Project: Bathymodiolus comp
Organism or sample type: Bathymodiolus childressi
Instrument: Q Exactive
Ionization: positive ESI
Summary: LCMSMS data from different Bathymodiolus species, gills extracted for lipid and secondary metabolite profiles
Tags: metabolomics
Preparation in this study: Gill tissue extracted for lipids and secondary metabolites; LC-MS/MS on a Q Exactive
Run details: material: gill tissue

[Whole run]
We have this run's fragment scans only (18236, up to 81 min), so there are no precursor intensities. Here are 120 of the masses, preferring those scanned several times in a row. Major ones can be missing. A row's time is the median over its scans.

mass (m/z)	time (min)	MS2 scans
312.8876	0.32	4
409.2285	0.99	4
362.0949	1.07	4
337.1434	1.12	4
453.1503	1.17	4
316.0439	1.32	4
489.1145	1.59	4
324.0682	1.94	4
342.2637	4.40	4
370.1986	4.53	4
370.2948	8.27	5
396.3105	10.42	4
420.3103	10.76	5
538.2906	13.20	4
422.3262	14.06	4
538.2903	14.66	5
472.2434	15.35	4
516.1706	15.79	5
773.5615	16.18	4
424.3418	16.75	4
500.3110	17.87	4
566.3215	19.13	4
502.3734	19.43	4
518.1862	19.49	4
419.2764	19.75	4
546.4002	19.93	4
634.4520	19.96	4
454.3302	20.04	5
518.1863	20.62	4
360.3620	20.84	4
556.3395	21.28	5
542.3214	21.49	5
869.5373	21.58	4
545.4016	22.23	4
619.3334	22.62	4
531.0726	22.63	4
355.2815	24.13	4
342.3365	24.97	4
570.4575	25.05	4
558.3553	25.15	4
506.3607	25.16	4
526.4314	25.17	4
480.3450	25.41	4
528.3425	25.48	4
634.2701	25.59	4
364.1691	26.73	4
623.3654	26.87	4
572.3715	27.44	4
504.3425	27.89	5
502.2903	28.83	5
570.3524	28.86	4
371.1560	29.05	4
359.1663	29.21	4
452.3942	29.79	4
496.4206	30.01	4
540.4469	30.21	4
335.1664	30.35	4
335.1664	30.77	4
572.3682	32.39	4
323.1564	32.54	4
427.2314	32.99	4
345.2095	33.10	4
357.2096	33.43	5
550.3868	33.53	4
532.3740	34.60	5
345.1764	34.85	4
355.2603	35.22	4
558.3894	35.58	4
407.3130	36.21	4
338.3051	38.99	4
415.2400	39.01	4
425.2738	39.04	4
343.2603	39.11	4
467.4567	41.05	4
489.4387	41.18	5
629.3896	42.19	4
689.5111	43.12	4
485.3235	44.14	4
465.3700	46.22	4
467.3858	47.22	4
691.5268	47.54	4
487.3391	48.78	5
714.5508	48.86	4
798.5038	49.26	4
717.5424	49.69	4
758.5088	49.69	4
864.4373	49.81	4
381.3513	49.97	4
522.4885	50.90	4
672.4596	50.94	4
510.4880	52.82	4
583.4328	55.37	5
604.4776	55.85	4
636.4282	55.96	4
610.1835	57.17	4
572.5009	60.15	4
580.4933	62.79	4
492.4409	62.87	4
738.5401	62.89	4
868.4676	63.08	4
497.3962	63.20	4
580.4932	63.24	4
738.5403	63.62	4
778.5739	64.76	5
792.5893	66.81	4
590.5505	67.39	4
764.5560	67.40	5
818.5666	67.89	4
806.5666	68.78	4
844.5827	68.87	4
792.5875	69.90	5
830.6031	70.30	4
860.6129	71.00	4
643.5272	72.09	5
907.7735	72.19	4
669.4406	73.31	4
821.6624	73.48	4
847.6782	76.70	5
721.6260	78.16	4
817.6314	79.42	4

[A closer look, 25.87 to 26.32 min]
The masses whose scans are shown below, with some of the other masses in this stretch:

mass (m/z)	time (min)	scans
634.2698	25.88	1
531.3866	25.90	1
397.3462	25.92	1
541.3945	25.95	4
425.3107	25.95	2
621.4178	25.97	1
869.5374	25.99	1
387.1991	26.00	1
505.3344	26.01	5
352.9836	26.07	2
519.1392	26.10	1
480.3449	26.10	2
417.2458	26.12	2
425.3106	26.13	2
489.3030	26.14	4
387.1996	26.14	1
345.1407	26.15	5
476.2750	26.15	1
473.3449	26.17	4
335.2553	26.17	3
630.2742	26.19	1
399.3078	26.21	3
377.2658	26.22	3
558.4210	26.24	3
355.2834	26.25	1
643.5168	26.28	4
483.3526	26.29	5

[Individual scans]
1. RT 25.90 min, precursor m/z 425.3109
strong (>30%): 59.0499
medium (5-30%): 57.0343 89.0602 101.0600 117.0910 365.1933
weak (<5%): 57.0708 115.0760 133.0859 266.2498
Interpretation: [M+H]+ of C21H44O8, probably PPG (7), CC(O)COC(C)COC(C)COC(C)COC(C)COC(C)COC(C)CO. Likely class: Organooxygen compounds.
Annotated peaks: 133.0859 C6H13O3+ | 117.0910 C6H13O2+ | 101.0600 C5H9O2+ | 89.0602 C4H9O2+ | 59.0499 C3H7O+ | 57.0343 C3H5O+
Possible structures for C21H44O8 [M+H]+ (probability): PPG (7), CC(O)COC(C)COC(C)COC(C)COC(C)COC(C)COC(C)CO 0.71 | other 0.29

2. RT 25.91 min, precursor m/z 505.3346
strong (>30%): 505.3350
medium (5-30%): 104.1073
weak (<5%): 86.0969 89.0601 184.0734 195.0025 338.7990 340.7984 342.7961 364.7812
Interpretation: Small ions: 104.1073 C5H14NO+, 89.0601 C4H9O2+, 86.0969 C5H12N+. Commonly read as 104.1073 (choline), though other structures fit.

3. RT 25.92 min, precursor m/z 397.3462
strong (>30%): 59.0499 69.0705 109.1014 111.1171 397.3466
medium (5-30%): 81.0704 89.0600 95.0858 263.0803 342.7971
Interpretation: The ion is C28H45O+.
Annotated peaks: 397.3466 precursor | 111.1171 C8H15+ | 109.1014 C8H13+ | 95.0858 C7H11+ | 81.0704 C6H9+ | 69.0705 C5H9+ | 59.0499 C3H7O+

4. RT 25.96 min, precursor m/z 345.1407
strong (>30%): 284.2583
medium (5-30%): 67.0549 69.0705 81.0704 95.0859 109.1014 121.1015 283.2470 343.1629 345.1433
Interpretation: Small ions: 121.1015 C9H13+, 109.1014 C8H13+, 95.0859 C7H11+, 81.0704 C6H9+, 69.0705 C5H9+, 67.0549 C5H7+.

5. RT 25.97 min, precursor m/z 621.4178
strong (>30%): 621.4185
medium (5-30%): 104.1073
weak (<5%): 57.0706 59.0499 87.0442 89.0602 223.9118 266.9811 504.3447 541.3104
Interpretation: The ion is C30H62NaO11+. This ion alone may not settle the call.

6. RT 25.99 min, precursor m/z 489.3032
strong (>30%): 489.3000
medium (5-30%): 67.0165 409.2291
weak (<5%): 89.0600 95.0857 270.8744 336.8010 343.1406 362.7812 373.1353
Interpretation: Small ions: 95.0857 C7H11+, 89.0600 C4H9O2+.

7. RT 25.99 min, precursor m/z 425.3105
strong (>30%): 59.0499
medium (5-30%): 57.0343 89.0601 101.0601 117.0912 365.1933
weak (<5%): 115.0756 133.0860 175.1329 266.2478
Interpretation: [M+H]+ of C21H44O8, probably PPG (7), CC(O)COC(C)COC(C)COC(C)COC(C)COC(C)COC(C)CO. Likely class: Organooxygen compounds.
Annotated peaks: 117.0912 C6H13O2+ | 101.0601 C5H9O2+ | 89.0601 C4H9O2+ | 59.0499 C3H7O+ | 57.0343 C3H5O+
Possible structures for C21H44O8 [M+H]+ (probability): PPG (7), CC(O)COC(C)COC(C)COC(C)COC(C)COC(C)COC(C)CO 0.71 | other 0.29

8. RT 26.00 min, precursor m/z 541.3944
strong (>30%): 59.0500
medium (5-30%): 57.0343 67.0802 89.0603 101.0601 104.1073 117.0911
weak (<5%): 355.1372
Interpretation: [M+H]+ of C27H56O10; probably PPG (9), CC(O)COC(C)COC(C)COC(C)COC(C)COC(C)COC(C)COC(C)COC(C)CO or a near isomer. Likely class: Organooxygen compounds.
Annotated peaks: 117.0911 C6H13O2+ | 101.0601 C5H9O2+ | 89.0603 C4H9O2+ | 59.0500 C3H7O+ | 57.0343 C3H5O+
Possible structures for C27H56O10 [M+H]+ (probability): PPG (9), CC(O)COC(C)COC(C)COC(C)COC(C)COC(C)COC(C)COC(C)COC(C)CO 0.45 | other 0.55

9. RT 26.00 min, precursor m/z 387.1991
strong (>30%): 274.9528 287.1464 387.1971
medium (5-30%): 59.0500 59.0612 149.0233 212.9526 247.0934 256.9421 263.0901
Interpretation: Small ions: 149.0233 C8H5O3+. Commonly read as 149.0233 (phthalate), though other structures fit.

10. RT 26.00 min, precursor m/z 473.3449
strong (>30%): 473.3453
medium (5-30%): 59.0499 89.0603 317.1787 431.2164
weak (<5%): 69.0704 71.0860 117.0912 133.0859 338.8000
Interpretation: Ion formula probably C24H50NaO7+.
Annotated peaks: 473.3453 precursor | 117.0912 C6H13O2+ | 71.0860 C5H11+ | 69.0704 C5H9+ | 59.0499 C3H7O+
Possible structures for C24H50O7 [M+Na]+ (probability): Hexaethylene glycol monododecyl ether, CCCCCCCCCCCCOCCOCCOCCOCCOCCOCCO 0.19 | CCCCCCOCC(C)OCC(C)OCC(C)OCC(C)OCC(C)OCC(C)O (in silico) 0.03 | other 0.78

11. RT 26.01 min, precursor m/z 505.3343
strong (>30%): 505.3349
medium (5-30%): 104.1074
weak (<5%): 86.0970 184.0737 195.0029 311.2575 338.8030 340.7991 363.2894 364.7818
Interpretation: Small ions: 104.1074 C5H14NO+, 86.0970 C5H12N+. Commonly read as 104.1074 (choline), though other structures fit.

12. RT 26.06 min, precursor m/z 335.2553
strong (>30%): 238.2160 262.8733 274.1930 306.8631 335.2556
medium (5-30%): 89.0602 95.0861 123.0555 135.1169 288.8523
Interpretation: Small ions: 135.1169 C10H15+, 123.0555 C6H7N2O+, 95.0861 C7H11+, 89.0602 C4H9O2+. Commonly read as 89.0602 (polyethylene glycol unit), though other structures fit.

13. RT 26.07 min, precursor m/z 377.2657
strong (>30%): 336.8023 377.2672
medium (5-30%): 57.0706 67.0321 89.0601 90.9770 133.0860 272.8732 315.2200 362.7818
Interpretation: The ion is C21H38NaO4+. This ion alone may not settle the call.

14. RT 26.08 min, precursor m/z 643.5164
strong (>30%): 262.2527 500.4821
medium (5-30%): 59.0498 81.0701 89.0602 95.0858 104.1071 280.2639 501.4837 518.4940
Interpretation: The ion is C36H72N2O5P+. Likely class: Sphingolipids.
Annotated peaks: 518.4940 C34H64NO2+ (loss of C2H8NO3P) | 280.2639 C18H34NO+ | 262.2527 C18H32N+ | 104.1071 C5H14NO+ | 95.0858 C7H11+ | 81.0701 C6H9+ | 59.0498 C3H7O+

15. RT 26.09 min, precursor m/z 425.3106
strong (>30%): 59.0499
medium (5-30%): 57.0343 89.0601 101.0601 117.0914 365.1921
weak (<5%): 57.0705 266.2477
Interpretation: [M+H]+ of C21H44O8, probably PPG (7), CC(O)COC(C)COC(C)COC(C)COC(C)COC(C)COC(C)CO.
Annotated peaks: 117.0914 C6H13O2+ | 101.0601 C5H9O2+ | 89.0601 C4H9O2+ | 59.0499 C3H7O+ | 57.0343 C3H5O+
Possible structures for C21H44O8 [M+H]+ (probability): PPG (7), CC(O)COC(C)COC(C)COC(C)COC(C)COC(C)COC(C)CO 0.72 | other 0.28

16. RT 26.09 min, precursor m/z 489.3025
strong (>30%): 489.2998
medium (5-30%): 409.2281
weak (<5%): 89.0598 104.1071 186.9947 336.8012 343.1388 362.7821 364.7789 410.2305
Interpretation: Small ions: 104.1071 C5H14NO+, 89.0598 C4H9O2+.

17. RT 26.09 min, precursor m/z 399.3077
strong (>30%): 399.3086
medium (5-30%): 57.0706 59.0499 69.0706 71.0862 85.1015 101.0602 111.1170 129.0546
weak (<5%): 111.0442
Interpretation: Small ions: 129.0546 C6H9O3+, 111.1170 C8H15+, 111.0442 C6H7O2+, 101.0602 C5H9O2+, 85.1015 C6H13+, 71.0862 C5H11+, 69.0706 C5H9+.

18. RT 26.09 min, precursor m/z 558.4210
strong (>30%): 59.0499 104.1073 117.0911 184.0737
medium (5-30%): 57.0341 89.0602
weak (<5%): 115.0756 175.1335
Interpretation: Small ions: 117.0911 C6H13O2+, 104.1073 C5H14NO+, 89.0602 C4H9O2+, 57.0341 C3H5O+. Commonly read as 104.1073 (choline), though other structures fit.

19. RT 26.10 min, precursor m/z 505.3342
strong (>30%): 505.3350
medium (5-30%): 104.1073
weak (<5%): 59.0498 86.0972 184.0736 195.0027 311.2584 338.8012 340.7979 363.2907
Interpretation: Small ions: 104.1073 C5H14NO+, 86.0972 C5H12N+, 59.0498 C3H7O+. Commonly read as 104.1073 (choline), though other structures fit.

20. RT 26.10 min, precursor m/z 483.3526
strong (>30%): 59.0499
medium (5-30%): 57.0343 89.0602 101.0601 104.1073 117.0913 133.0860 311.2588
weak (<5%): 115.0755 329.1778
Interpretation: [M+H]+ of C24H50O9; probably PPG (8), CC(O)COC(C)COC(C)COC(C)COC(C)COC(C)COC(C)COC(C)CO or a near isomer. Likely class: Organooxygen compounds.
Annotated peaks: 133.0860 C6H13O3+ | 117.0913 C6H13O2+ | 101.0601 C5H9O2+ | 89.0602 C4H9O2+ | 59.0499 C3H7O+ | 57.0343 C3H5O+
Possible structures for C24H50O9 [M+H]+ (probability): PPG (8), CC(O)COC(C)COC(C)COC(C)COC(C)COC(C)COC(C)COC(C)CO 0.25 | CC(O)COC(C)COC(C)COC(C)COCC(C)OCC(C)OCC(C)OCC(C)O 0.12 | other 0.63

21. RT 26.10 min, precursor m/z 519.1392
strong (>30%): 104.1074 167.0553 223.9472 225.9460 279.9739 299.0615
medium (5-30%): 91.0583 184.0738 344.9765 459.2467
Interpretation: Reads as siloxane background ion. A better scan would help confirm this.

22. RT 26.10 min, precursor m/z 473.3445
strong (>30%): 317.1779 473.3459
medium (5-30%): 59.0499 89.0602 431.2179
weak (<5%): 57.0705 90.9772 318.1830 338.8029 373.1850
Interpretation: Ion formula probably C24H50NaO7+.

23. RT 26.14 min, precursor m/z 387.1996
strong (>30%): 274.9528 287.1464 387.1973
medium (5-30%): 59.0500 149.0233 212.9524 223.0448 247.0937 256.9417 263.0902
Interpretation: Small ions: 149.0233 C8H5O3+. Commonly read as 149.0233 (phthalate), though other structures fit.

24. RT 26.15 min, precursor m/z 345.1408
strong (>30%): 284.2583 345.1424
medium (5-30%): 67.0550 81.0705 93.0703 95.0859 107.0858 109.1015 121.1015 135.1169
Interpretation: Small ions: 135.1169 C10H15+, 121.1015 C9H13+, 109.1015 C8H13+, 107.0858 C8H11+, 95.0859 C7H11+, 93.0703 C7H9+, 81.0705 C6H9+, 67.0550 C5H7+.

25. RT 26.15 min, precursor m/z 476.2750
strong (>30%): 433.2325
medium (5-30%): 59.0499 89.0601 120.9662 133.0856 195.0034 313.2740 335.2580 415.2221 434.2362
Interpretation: Tentative: LPE 16:0 (C21H44NO7P, [M+Na]+).
Annotated peaks: 433.2325 C19H39NaO7P+ (loss of C2H5N) | 415.2221 C19H37NaO6P+ (loss of C2H7NO) | 313.2740 C19H37O3+ (loss of C2H7NNaO4P) | 195.0034 C3H9NaO6P+

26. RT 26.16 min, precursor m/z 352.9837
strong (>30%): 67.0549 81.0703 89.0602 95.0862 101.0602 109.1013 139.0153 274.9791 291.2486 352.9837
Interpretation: Small ions: 109.1013 C8H13+, 101.0602 C5H9O2+, 95.0862 C7H11+, 89.0602 C4H9O2+, 81.0703 C6H9+, 67.0549 C5H7+. Commonly read as 89.0602 (polyethylene glycol unit), though other structures fit.

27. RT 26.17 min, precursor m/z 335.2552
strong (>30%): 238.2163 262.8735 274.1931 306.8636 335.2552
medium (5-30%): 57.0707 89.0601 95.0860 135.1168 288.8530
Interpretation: Small ions: 135.1168 C10H15+, 95.0860 C7H11+, 89.0601 C4H9O2+. Commonly read as 89.0601 (polyethylene glycol unit), though other structures fit.

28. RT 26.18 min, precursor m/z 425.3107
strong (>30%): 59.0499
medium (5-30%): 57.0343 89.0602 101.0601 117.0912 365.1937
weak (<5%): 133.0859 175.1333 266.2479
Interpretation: [M+H]+ of C21H44O8, probably PPG (7), CC(O)COC(C)COC(C)COC(C)COC(C)COC(C)COC(C)CO.
Annotated peaks: 117.0912 C6H13O2+ | 101.0601 C5H9O2+ | 89.0602 C4H9O2+ | 59.0499 C3H7O+ | 57.0343 C3H5O+
Possible structures for C21H44O8 [M+H]+ (probability): PPG (7), CC(O)COC(C)COC(C)COC(C)COC(C)COC(C)COC(C)CO 0.71 | other 0.29

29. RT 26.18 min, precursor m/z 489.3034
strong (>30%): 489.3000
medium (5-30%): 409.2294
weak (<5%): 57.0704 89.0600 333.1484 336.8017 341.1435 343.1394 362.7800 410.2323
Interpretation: Small ions: 89.0600 C4H9O2+, 57.0704 C4H9+. Commonly read as 89.0600 (polyethylene glycol unit), though other structures fit.

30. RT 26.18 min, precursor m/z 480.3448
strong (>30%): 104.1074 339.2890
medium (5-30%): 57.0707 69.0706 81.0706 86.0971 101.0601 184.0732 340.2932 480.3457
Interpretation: Ion C24H51NO6P+, likely [M+H]+ of C24H50NO6P; structure open. Likely class: Glycerophospholipids.
Annotated peaks: 480.3457 precursor | 184.0732 C5H15NO4P+ | 104.1074 C5H14NO+ | 101.0601 C5H9O2+ | 86.0971 C5H12N+ | 81.0706 C6H9+ | 69.0706 C5H9+ | 57.0707 C4H9+

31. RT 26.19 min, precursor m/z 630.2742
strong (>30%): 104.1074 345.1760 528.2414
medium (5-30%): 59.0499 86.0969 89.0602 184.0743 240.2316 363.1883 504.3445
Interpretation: Small ions: 104.1074 C5H14NO+, 89.0602 C4H9O2+, 86.0969 C5H12N+, 59.0499 C3H7O+. Commonly read as 104.1074 (choline), 89.0602 (polyethylene glycol unit), though other structures fit.

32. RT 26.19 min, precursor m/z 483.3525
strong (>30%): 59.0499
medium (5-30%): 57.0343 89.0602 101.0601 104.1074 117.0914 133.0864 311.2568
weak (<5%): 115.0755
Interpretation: [M+H]+ of C24H50O9; probably PPG (8), CC(O)COC(C)COC(C)COC(C)COC(C)COC(C)COC(C)COC(C)CO or a near isomer. Likely class: Organooxygen compounds.
Annotated peaks: 133.0864 C6H13O3+ | 117.0914 C6H13O2+ | 115.0755 C6H11O2+ | 101.0601 C5H9O2+ | 89.0602 C4H9O2+ | 59.0499 C3H7O+ | 57.0343 C3H5O+
Possible structures for C24H50O9 [M+H]+ (probability): PPG (8), CC(O)COC(C)COC(C)COC(C)COC(C)COC(C)COC(C)COC(C)CO 0.25 | CC(O)COC(C)COC(C)COC(C)COCC(C)OCC(C)OCC(C)OCC(C)O 0.12 | other 0.63

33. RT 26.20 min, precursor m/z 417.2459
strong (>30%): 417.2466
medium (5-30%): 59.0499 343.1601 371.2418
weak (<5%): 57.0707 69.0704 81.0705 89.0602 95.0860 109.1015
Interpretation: Precursor loses CH2O2 to 371.2418. Small ions: 109.1015 C8H13+, 95.0860 C7H11+, 89.0602 C4H9O2+, 81.0705 C6H9+, 69.0704 C5H9+. Commonly read as 89.0602 (polyethylene glycol unit), though other structures fit.

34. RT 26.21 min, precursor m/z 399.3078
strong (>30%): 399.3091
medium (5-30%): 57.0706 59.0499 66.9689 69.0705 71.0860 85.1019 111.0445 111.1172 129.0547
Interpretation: Small ions: 129.0547 C6H9O3+, 111.1172 C8H15+, 111.0445 C6H7O2+, 85.1019 C6H13+, 71.0860 C5H11+, 69.0705 C5H9+.

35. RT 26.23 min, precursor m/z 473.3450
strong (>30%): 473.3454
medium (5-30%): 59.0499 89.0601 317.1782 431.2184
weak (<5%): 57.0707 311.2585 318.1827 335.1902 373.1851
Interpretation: Ion formula probably C24H50NaO7+.

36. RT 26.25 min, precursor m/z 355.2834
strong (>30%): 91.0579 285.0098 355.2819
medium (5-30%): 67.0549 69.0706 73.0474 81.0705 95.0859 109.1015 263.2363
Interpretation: Small ions: 109.1015 C8H13+, 95.0859 C7H11+, 81.0705 C6H9+, 69.0706 C5H9+, 67.0549 C5H7+.

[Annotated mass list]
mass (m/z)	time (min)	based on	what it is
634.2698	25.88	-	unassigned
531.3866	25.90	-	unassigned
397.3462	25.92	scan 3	C28H45O+
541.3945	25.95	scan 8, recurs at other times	likely PPG (9) or an isomer, C27H56O10 [M+H]+, usually a lab contaminant (perhaps background, or a peak's tail)
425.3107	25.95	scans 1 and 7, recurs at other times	likely PPG (7), C21H44O8 [M+H]+, usually a lab contaminant (perhaps background, or a peak's tail)
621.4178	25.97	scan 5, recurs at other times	probably C30H62NaO11+ (perhaps background, or a peak's tail)
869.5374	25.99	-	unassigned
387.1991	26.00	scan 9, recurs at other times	unassigned (perhaps background, or a peak's tail)
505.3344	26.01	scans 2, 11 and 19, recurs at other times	unassigned (perhaps background, or a peak's tail)
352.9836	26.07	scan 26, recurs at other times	unassigned (perhaps background, or a peak's tail)
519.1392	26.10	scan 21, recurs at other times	probably a siloxane background ion (perhaps background, or a peak's tail)
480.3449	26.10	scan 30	probably C24H50NO6P [M+H]+
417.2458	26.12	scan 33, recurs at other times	unassigned (perhaps background, or a peak's tail)
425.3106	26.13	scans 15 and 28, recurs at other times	likely PPG (7), C21H44O8 [M+H]+, usually a lab contaminant (perhaps background, or a peak's tail)
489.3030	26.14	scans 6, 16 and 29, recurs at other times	unassigned (perhaps background, or a peak's tail)
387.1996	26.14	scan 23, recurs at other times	unassigned (perhaps background, or a peak's tail)
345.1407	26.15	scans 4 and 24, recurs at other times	unassigned (perhaps background, or a peak's tail)
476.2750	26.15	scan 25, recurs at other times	tentatively LPE 16:0 or an isomer, C21H44NO7P [M+Na]+ (perhaps background, or a peak's tail)
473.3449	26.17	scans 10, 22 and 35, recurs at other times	tentatively C24H50NaO7+ (perhaps background, or a peak's tail)
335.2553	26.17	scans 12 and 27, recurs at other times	unassigned (perhaps background, or a peak's tail)
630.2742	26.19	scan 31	unassigned
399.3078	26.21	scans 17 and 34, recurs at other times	unassigned (perhaps background, or a peak's tail)
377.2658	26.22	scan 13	probably C21H38NaO4+
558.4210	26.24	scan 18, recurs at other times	unassigned (perhaps background, or a peak's tail)
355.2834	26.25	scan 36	unassigned
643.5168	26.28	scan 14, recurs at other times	C36H72N2O5P+ (perhaps background, or a peak's tail)
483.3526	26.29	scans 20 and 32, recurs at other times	likely PPG (8) or an isomer, C24H50O9 [M+H]+, usually a lab contaminant (perhaps background, or a peak's tail)